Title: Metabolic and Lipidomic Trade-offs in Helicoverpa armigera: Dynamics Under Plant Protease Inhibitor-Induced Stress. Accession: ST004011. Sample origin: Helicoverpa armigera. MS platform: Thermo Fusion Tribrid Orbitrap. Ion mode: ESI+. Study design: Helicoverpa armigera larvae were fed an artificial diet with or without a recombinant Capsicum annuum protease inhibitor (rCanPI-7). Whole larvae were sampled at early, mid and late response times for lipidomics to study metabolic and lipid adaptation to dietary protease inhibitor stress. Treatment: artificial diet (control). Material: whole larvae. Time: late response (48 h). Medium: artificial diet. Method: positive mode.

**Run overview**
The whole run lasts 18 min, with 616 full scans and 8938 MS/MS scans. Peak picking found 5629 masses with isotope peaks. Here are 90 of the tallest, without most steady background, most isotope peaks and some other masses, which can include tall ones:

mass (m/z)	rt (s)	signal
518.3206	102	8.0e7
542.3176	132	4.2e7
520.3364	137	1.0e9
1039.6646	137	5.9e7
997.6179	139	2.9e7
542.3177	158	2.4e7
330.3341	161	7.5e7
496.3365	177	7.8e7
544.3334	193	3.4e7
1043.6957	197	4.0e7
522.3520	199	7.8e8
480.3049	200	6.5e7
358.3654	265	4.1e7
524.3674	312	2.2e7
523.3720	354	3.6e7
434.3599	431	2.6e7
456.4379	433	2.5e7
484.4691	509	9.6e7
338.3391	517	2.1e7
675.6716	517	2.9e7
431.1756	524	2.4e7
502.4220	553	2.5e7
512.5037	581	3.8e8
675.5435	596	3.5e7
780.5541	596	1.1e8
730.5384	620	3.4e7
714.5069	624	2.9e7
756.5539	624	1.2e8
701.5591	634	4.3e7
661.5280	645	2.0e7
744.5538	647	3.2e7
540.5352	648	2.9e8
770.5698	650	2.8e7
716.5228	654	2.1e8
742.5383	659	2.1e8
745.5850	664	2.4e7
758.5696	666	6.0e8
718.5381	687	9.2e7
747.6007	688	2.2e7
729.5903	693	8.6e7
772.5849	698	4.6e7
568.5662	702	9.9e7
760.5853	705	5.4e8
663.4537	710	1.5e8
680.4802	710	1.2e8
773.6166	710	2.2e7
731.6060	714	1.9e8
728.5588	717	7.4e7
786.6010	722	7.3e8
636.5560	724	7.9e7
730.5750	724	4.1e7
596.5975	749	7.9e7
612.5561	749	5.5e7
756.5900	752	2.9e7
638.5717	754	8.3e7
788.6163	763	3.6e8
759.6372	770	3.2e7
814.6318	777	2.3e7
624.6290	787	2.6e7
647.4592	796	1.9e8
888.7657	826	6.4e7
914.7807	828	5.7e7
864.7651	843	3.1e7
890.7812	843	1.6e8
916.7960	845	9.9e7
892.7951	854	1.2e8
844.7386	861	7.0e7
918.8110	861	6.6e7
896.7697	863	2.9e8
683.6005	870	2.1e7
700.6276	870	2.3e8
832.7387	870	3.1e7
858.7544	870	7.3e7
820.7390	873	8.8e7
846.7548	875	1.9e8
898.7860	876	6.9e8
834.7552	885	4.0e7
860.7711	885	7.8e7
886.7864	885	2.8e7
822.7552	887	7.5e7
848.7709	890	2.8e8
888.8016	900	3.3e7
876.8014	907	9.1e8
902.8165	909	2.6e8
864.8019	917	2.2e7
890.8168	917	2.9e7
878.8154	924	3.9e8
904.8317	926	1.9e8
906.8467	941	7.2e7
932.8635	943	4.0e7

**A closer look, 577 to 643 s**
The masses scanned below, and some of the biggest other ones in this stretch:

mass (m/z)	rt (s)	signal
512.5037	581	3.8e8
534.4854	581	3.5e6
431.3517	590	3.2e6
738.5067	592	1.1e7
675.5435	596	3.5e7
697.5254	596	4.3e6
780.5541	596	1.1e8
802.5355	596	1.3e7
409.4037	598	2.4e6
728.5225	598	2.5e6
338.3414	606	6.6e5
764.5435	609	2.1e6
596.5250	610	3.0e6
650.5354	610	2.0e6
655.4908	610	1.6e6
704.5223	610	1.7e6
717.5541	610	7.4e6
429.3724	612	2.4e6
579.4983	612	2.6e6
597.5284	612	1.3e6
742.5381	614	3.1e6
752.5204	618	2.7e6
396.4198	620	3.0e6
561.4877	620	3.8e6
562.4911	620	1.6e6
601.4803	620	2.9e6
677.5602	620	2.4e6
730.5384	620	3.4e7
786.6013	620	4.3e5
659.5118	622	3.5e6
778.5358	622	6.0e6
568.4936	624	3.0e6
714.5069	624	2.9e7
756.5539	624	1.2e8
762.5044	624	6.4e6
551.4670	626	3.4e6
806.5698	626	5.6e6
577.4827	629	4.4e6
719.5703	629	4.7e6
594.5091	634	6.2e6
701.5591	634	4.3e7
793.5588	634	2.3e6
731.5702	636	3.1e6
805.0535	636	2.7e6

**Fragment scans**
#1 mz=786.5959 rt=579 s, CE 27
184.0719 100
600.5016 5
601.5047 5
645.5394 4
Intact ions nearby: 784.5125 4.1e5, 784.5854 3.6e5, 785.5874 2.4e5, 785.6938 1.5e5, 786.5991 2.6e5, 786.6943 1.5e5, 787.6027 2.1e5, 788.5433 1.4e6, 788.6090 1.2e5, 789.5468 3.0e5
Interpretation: Lipid: PC 36:2 (C44H84NO8P, [M+H]+).
Assigned peaks:
  184.0719: C5H15NO4P+
  645.5394: C41H73O5+

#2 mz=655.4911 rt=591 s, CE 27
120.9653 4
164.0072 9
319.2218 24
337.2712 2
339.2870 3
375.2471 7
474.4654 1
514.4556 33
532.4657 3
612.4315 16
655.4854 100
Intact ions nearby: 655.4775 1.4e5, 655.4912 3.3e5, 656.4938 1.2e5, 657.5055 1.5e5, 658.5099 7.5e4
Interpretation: Tentative composition C39H68NaO6+.
Assigned peaks:
  319.2218: C18H32NaO3+
  375.2471: C21H36NaO4+
  655.4854: C39H68NaO6+ precursor

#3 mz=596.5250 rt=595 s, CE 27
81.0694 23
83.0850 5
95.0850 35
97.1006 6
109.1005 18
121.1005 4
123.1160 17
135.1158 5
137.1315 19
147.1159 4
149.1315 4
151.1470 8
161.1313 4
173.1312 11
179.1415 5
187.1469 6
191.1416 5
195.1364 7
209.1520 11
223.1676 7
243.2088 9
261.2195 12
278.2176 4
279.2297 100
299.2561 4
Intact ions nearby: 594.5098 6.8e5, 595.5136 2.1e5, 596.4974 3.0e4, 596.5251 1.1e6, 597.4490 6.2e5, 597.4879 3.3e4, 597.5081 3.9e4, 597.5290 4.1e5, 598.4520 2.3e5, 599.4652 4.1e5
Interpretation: C36H70NO5+; most likely C36H66O5 as [M+NH4]+. No structure assigned.
Assigned peaks:
  81.0694: C6H9+
  83.0850: C6H11+
  95.0850: C7H11+
  97.1006: C7H13+
  109.1005: C8H13+
  121.1005: C9H13+
  123.1160: C9H15+
  135.1158: C10H15+
  137.1315: C10H17+
  147.1159: C11H15+
  149.1315: C11H17+
  151.1470: C11H19+
  161.1313: C12H17+
  173.1312: C13H17+
  179.1415: C12H19O+
  187.1469: C14H19+
  191.1416: C13H19O+
  195.1364: C12H19O2+
  209.1520: C13H21O2+
  223.1676: C14H23O2+
  243.2088: C18H27+
  261.2195: C18H29O+
  279.2297: C18H31O2+
  299.2561: C18H35O3+
Candidates for C36H66O5 [M+NH4]+, with the chance of each:
  CCCCCC=CCC(CCCCCCCCC(=O)O)OC(CC=CCCCCC)CCCCCCCCC(=O)O, p=0.08
  CCCCCCC(O)CC=CCCCCCCCC(=O)OC(CC=CCCCCCCCC(=O)O)CCCCCC, p=0.06
  13-[(Z)-13-hydroxyoctadec-9-enoyl]oxyoctadec-9-enoic acid, CCCCCC(O)CCC=CCCCCCCCC(=O)OC(CCC=CCCCCCCCC(=O)O)CCCCC, p=0.03
  not listed, p=0.83

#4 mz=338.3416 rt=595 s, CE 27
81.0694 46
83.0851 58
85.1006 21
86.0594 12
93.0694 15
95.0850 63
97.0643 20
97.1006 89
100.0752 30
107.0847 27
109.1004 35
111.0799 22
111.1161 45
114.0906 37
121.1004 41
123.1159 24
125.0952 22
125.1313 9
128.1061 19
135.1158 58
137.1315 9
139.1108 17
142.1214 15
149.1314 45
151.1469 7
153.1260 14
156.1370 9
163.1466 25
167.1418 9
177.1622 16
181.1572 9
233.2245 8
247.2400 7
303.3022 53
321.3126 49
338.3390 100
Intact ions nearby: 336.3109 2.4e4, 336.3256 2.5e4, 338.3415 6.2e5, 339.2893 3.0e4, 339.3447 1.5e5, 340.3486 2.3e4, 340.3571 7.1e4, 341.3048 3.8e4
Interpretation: C22H44NO+; most likely C22H43NO as [M+H]+. No structure assigned.
Assigned peaks:
  81.0694: C6H9+
  83.0851: C6H11+
  85.1006: C6H13+
  86.0594: C4H8NO+
  93.0694: C7H9+
  95.0850: C7H11+
  97.0643: C6H9O+
  97.1006: C7H13+
  100.0752: C5H10NO+
  107.0847: C8H11+
  109.1004: C8H13+
  111.0799: C7H11O+
  111.1161: C8H15+
  114.0906: C6H12NO+
  121.1004: C9H13+
  123.1159: C9H15+
  125.0952: C8H13O+
  125.1313: C9H17+
  128.1061: C7H14NO+
  135.1158: C10H15+
  137.1315: C10H17+
  139.1108: C9H15O+
  142.1214: C8H16NO+
  149.1314: C11H17+
  151.1469: C11H19+
  153.1260: C10H17O+
  156.1370: C9H18NO+
  163.1466: C12H19+
  167.1418: C11H19O+
  177.1622: C13H21+
  181.1572: C12H21O+
  303.3022: C22H39+ (H2O + NH3 lost)
  321.3126: C22H41O+ (NH3 lost)
  338.3390: C22H44NO+ precursor

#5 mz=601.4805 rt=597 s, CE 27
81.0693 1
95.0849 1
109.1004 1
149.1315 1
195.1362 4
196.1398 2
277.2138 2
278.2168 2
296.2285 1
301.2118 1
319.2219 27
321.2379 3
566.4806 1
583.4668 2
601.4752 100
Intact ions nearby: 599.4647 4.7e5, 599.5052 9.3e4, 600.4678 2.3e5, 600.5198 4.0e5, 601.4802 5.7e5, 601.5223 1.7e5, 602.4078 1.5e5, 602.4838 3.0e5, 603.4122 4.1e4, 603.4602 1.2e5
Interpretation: C36H66NaO5+; most likely C36H66O5 as [M+Na]+. No structure assigned. Another ion of the same compound would help confirm this.
Assigned peaks:
  81.0693: C6H9+
  95.0849: C7H11+
  109.1004: C8H13+
  149.1315: C11H17+
  195.1362: C12H19O2+
  319.2219: C18H32NaO3+
  583.4668: C36H64NaO4+ (H2O lost)
  601.4752: C36H66NaO5+ precursor

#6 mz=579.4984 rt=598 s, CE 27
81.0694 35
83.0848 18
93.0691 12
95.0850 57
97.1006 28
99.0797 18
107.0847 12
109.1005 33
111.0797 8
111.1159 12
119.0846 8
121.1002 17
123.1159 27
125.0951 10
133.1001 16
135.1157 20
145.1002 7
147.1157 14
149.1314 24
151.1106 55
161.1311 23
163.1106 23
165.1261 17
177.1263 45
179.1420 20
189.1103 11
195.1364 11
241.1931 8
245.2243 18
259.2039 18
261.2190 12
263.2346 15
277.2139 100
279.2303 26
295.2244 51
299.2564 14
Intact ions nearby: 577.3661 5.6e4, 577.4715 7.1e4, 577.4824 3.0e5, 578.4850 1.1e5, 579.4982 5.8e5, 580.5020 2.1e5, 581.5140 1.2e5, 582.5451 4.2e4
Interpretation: Appears at about the same time as scan 3, and together they fit one molecule, C36H66O5, as [M+NH4]+ there and [M+H]+ here. So this ion is probably C36H67O5+.
Assigned peaks:
  81.0694: C6H9+
  83.0848: C6H11+
  93.0691: C7H9+
  95.0850: C7H11+
  97.1006: C7H13+
  99.0797: C6H11O+
  107.0847: C8H11+
  109.1005: C8H13+
  111.0797: C7H11O+
  111.1159: C8H15+
  119.0846: C9H11+
  121.1002: C9H13+
  123.1159: C9H15+
  125.0951: C8H13O+
  133.1001: C10H13+
  135.1157: C10H15+
  145.1002: C11H13+
  147.1157: C11H15+
  149.1314: C11H17+
  151.1106: C10H15O+
  161.1311: C12H17+
  163.1106: C11H15O+
  165.1261: C11H17O+
  177.1263: C12H17O+
  179.1420: C12H19O+
  189.1103: C9H17O4+
  195.1364: C12H19O2+
  241.1931: C18H25+
  245.2243: C18H29+
  259.2039: C18H27O+
  261.2190: C18H29O+
  263.2346: C18H31O+
  277.2139: C18H29O2+
  279.2303: C18H31O2+
  295.2244: C18H31O3+
  299.2564: C18H35O3+

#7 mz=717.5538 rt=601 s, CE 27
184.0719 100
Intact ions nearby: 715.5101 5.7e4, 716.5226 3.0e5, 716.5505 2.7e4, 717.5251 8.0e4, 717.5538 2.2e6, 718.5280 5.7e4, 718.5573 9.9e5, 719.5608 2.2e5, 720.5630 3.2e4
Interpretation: C39H78N2O7P+; most likely C39H77N2O7P as [M+H]+. No structure assigned.
Assigned peaks:
  184.0719: C5H15NO4P+

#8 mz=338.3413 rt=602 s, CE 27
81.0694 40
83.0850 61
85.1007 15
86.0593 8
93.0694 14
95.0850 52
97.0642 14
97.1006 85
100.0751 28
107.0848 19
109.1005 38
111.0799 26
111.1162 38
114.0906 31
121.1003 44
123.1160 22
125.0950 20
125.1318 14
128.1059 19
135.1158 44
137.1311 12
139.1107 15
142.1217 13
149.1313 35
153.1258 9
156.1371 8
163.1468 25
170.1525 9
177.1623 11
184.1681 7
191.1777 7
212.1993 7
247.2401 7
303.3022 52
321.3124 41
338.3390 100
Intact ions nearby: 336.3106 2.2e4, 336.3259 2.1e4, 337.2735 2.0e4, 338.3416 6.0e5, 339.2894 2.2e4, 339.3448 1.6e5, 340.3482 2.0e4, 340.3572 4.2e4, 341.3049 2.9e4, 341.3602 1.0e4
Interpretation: C22H44NO+; most likely C22H43NO as [M+H]+. No structure assigned. Likely class: Fatty Acyls.
Assigned peaks:
  81.0694: C6H9+
  83.0850: C6H11+
  85.1007: C6H13+
  86.0593: C4H8NO+
  93.0694: C7H9+
  95.0850: C7H11+
  97.0642: C6H9O+
  97.1006: C7H13+
  100.0751: C5H10NO+
  107.0848: C8H11+
  109.1005: C8H13+
  111.0799: C7H11O+
  111.1162: C8H15+
  114.0906: C6H12NO+
  121.1003: C9H13+
  123.1160: C9H15+
  125.0950: C8H13O+
  125.1318: C9H17+
  128.1059: C7H14NO+
  135.1158: C10H15+
  137.1311: C10H17+
  139.1107: C9H15O+
  142.1217: C8H16NO+
  149.1313: C11H17+
  153.1258: C10H17O+
  156.1371: C9H18NO+
  163.1468: C12H19+
  170.1525: C10H20NO+
  177.1623: C13H21+
  184.1681: C11H22NO+
  212.1993: C13H26NO+
  303.3022: C22H39+ (H2O + NH3 lost)
  321.3124: C22H41O+ (NH3 lost)
  338.3390: C22H44NO+ precursor

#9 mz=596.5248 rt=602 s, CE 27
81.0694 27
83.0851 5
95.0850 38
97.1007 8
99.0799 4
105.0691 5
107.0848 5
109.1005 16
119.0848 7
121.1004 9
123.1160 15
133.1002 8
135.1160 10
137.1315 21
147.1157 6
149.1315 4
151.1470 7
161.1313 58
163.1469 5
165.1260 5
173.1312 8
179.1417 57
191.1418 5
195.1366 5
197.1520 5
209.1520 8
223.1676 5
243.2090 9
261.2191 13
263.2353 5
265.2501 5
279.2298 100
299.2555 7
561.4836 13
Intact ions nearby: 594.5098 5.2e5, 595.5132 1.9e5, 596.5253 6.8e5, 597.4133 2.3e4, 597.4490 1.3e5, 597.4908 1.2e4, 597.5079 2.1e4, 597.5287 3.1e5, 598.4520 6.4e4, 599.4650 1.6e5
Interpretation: C36H70NO5+; most likely C36H66O5 as [M+NH4]+. No structure assigned.
Assigned peaks:
  81.0694: C6H9+
  83.0851: C6H11+
  95.0850: C7H11+
  97.1007: C7H13+
  99.0799: C6H11O+
  105.0691: C8H9+
  107.0848: C8H11+
  109.1005: C8H13+
  119.0848: C9H11+
  121.1004: C9H13+
  123.1160: C9H15+
  133.1002: C10H13+
  135.1160: C10H15+
  137.1315: C10H17+
  147.1157: C11H15+
  149.1315: C11H17+
  151.1470: C11H19+
  161.1313: C12H17+
  163.1469: C12H19+
  165.1260: C11H17O+
  173.1312: C13H17+
  179.1417: C12H19O+
  191.1418: C13H19O+
  195.1366: C12H19O2+
  197.1520: C12H21O2+
  209.1520: C13H21O2+
  223.1676: C14H23O2+
  243.2090: C18H27+
  261.2191: C18H29O+
  263.2353: C18H31O+
  265.2501: C18H33O+
  279.2298: C18H31O2+
  299.2555: C18H35O3+
  561.4836: C36H65O4+ (H2O + NH3 lost)
Candidates for C36H66O5 [M+NH4]+, with the chance of each:
  CCCCCC=CCC(CCCCCCCCC(=O)O)OC(CC=CCCCCC)CCCCCCCCC(=O)O, p=0.08
  CCCCCCC(O)CC=CCCCCCCCC(=O)OC(CC=CCCCCCCCC(=O)O)CCCCCC, p=0.06
  13-[(Z)-13-hydroxyoctadec-9-enoyl]oxyoctadec-9-enoic acid, CCCCCC(O)CCC=CCCCCCCCC(=O)OC(CCC=CCCCCCCCC(=O)O)CCCCC, p=0.03
  not listed, p=0.83

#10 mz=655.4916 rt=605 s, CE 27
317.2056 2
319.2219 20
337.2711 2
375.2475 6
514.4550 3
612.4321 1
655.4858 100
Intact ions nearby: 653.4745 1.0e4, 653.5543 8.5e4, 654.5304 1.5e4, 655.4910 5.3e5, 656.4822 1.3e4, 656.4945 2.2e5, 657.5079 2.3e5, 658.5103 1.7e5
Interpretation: C39H68NaO6+; most likely C39H68O6 as [M+Na]+. No structure assigned.
Assigned peaks:
  317.2056: C18H30NaO3+
  319.2219: C18H32NaO3+
  655.4858: C39H68NaO6+ precursor

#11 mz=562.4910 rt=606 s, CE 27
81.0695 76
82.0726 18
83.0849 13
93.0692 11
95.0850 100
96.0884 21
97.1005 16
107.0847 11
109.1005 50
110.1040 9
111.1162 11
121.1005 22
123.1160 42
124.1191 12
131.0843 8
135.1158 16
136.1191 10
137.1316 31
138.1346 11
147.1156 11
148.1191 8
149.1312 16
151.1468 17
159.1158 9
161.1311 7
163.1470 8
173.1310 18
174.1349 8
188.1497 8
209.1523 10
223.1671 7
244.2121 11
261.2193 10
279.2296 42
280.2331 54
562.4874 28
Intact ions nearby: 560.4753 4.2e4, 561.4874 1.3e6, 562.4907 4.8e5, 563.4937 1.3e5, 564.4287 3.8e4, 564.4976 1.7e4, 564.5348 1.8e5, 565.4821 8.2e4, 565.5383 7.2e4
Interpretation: The ion is C36H65O4+. Likely class: Fatty Acyls. What was isolated is the M+1 isotope of that ion.

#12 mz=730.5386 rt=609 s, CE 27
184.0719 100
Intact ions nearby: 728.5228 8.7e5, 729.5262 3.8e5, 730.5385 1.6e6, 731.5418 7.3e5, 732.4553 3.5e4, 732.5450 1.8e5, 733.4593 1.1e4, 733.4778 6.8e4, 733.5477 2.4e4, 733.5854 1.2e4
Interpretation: The ion is C40H77NO8P+.
Assigned peaks:
  184.0719: C5H15NO4P+

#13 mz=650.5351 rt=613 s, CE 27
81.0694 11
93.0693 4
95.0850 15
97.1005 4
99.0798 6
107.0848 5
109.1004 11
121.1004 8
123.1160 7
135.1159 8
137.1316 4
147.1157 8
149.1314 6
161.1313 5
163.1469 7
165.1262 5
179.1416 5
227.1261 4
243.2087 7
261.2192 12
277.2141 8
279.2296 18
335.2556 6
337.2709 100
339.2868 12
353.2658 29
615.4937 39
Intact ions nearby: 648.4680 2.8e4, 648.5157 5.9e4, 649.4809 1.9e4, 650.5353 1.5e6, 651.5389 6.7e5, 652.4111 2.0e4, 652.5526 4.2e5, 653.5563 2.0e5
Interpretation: Elutes with scan 10, and the two masses fit one molecule, C39H68O6, as [M+Na]+ there and [M+NH4]+ here. That would make the ion C39H72NO6+.
Assigned peaks:
  81.0694: C6H9+
  93.0693: C7H9+
  95.0850: C7H11+
  97.1005: C7H13+
  99.0798: C6H11O+
  107.0848: C8H11+
  109.1004: C8H13+
  121.1004: C9H13+
  123.1160: C9H15+
  135.1159: C10H15+
  137.1316: C10H17+
  147.1157: C11H15+
  149.1314: C11H17+
  161.1313: C12H17+
  163.1469: C12H19+
  165.1262: C11H17O+
  179.1416: C12H19O+
  227.1261: C12H19O4+
  243.2087: C18H27+
  261.2192: C18H29O+
  277.2141: C18H29O2+
  279.2296: C18H31O2+
  335.2556: C21H35O3+
  337.2709: C21H37O3+
  339.2868: C21H39O3+
  353.2658: C21H37O4+
  615.4937: C39H67O5+ (H2O + NH3 lost)

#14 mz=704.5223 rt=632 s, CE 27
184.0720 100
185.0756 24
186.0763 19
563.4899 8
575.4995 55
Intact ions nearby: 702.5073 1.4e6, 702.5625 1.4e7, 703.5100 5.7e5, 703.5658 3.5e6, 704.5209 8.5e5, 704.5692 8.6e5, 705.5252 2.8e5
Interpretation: C38H75NO8P+; most likely C38H74NO8P as [M+H]+. No structure assigned. Likely class: Glycerophospholipids. A better scan would help confirm this. The spectrum may be mixed.
Assigned peaks:
  184.0720: C5H15NO4P+
  575.4995: C37H67O4+

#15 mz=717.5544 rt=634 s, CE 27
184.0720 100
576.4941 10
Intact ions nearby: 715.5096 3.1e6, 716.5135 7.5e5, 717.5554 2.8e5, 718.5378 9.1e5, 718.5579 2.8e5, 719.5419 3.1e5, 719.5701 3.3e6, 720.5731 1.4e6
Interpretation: No confident formula. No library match.

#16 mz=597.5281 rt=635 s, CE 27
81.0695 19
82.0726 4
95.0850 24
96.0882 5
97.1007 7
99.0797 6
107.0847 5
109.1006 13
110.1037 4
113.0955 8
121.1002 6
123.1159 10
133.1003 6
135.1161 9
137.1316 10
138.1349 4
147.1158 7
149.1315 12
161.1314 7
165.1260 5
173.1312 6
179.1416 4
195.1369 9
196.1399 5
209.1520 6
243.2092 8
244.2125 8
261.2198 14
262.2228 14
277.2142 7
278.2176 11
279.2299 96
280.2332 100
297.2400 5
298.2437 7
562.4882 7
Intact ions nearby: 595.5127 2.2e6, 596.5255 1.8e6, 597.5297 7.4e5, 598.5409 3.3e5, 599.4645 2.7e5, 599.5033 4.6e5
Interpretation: C36H70NO5+; most likely C36H66O5 as [M+NH4]+. No structure assigned. Likely class: Fatty Acyls. What was isolated is the M+1 isotope of that ion.

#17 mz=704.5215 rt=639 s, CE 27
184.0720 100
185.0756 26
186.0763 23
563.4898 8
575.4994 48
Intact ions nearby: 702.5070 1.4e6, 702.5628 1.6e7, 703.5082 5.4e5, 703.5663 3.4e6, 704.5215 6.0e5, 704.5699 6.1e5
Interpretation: C38H75NO8P+; most likely C38H74NO8P as [M+H]+. No structure assigned. Likely class: Glycerophospholipids. A better scan would help confirm this. The spectrum may be mixed.
Assigned peaks:
  184.0720: C5H15NO4P+
  575.4994: C37H67O4+

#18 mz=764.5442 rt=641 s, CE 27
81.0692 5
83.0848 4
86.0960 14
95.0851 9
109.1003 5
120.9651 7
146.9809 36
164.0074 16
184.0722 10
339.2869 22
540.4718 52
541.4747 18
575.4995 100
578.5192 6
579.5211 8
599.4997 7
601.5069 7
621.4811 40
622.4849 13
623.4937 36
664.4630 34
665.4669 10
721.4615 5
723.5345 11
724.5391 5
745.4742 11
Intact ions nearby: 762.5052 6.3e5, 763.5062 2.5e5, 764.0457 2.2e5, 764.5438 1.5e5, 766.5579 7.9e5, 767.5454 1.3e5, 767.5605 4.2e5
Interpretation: Tentative composition C40H79NO10P+. The spectrum may be mixed.
Assigned peaks:
  81.0692: C6H9+
  83.0848: C6H11+
  95.0851: C7H11+
  109.1003: C8H13+
  184.0722: C5H15NO4P+
  339.2869: C21H39O3+
  575.4995: C37H67O4+
  578.5192: C33H73NO4P+
  599.4997: C39H67O4+
  621.4811: C34H70O7P+
  623.4937: C34H72O7P+
  664.4630: C38H67NO6P+

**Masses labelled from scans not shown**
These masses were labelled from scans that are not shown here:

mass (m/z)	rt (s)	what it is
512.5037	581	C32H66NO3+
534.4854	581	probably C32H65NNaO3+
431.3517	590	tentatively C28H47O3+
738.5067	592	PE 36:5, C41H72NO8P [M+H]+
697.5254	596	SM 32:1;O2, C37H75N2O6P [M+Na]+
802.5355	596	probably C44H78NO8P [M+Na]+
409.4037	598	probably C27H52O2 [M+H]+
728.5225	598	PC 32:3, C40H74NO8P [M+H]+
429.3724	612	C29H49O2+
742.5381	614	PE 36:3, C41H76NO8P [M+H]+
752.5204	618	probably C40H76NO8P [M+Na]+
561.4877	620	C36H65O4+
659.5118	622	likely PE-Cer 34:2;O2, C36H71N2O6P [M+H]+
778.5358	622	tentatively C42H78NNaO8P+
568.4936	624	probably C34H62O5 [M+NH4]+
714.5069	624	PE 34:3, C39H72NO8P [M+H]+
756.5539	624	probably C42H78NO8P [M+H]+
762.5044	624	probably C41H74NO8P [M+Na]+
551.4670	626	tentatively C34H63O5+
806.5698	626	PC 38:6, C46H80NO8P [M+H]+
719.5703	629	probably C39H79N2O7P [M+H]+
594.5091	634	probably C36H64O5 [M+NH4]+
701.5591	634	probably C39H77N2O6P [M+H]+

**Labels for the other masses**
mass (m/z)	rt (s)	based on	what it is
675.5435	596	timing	probably [M+H]+ of the molecule that gives 697.5254 (SM 32:1;O2)
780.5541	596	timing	probably [M+H]+ of the molecule that gives 802.5355 (C44H78NO8P)
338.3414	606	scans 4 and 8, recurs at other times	probably C22H43NO [M+H]+ (perhaps background, or a peak's tail)
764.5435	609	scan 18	tentatively C40H79NO10P+ (the spectrum may be mixed)
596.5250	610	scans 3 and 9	probably C36H66O5 [M+NH4]+
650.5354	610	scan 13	probably C39H68O6 [M+NH4]+
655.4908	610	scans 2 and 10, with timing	probably [M+Na]+ of the molecule that gives 650.5354 (C39H68O6)
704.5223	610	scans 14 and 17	probably C38H74NO8P [M+H]+ (the spectrum may be mixed)
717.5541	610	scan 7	probably C39H77N2O7P [M+H]+
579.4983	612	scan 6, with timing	probably [M+H]+ of the molecule that gives 596.5250 (C36H66O5)
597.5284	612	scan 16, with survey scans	probably an isotope peak of 596.5250
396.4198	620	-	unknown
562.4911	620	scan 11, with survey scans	probably an isotope peak of 561.4877
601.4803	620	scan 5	probably C36H66O5 [M+Na]+
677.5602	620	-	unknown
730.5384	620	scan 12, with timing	probably [M+H]+ of the molecule that gives 752.5204 (C40H76NO8P)
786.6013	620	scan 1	PC 36:2, C44H84NO8P [M+H]+
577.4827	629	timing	probably [M+H]+ of the molecule that gives 594.5091 (C36H64O5)
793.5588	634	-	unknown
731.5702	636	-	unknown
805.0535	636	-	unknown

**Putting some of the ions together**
- At 596 s, 2 masses probably come from one molecule, SM 32:1;O2 (C37H75N2O6P): 697.5254 [M+Na]+ and 675.5435 [M+H]+.
- At 596 s, 2 masses probably come from one molecule, C44H78NO8P: 802.5355 [M+Na]+ and 780.5541 [M+H]+.
- At 610 s, 2 masses probably come from one molecule, C36H66O5: 596.5250 [M+NH4]+ and 579.4983 [M+H]+.
- At 610 s, 2 masses probably come from one molecule, C39H68O6: 650.5354 [M+NH4]+ and 655.4908 [M+Na]+.
- At 618 s, 2 masses probably come from one molecule, C40H76NO8P: 752.5204 [M+Na]+ and 730.5384 [M+H]+.
- At 634 s, 2 masses probably come from one molecule, C36H64O5: 594.5091 [M+NH4]+ and 577.4827 [M+H]+.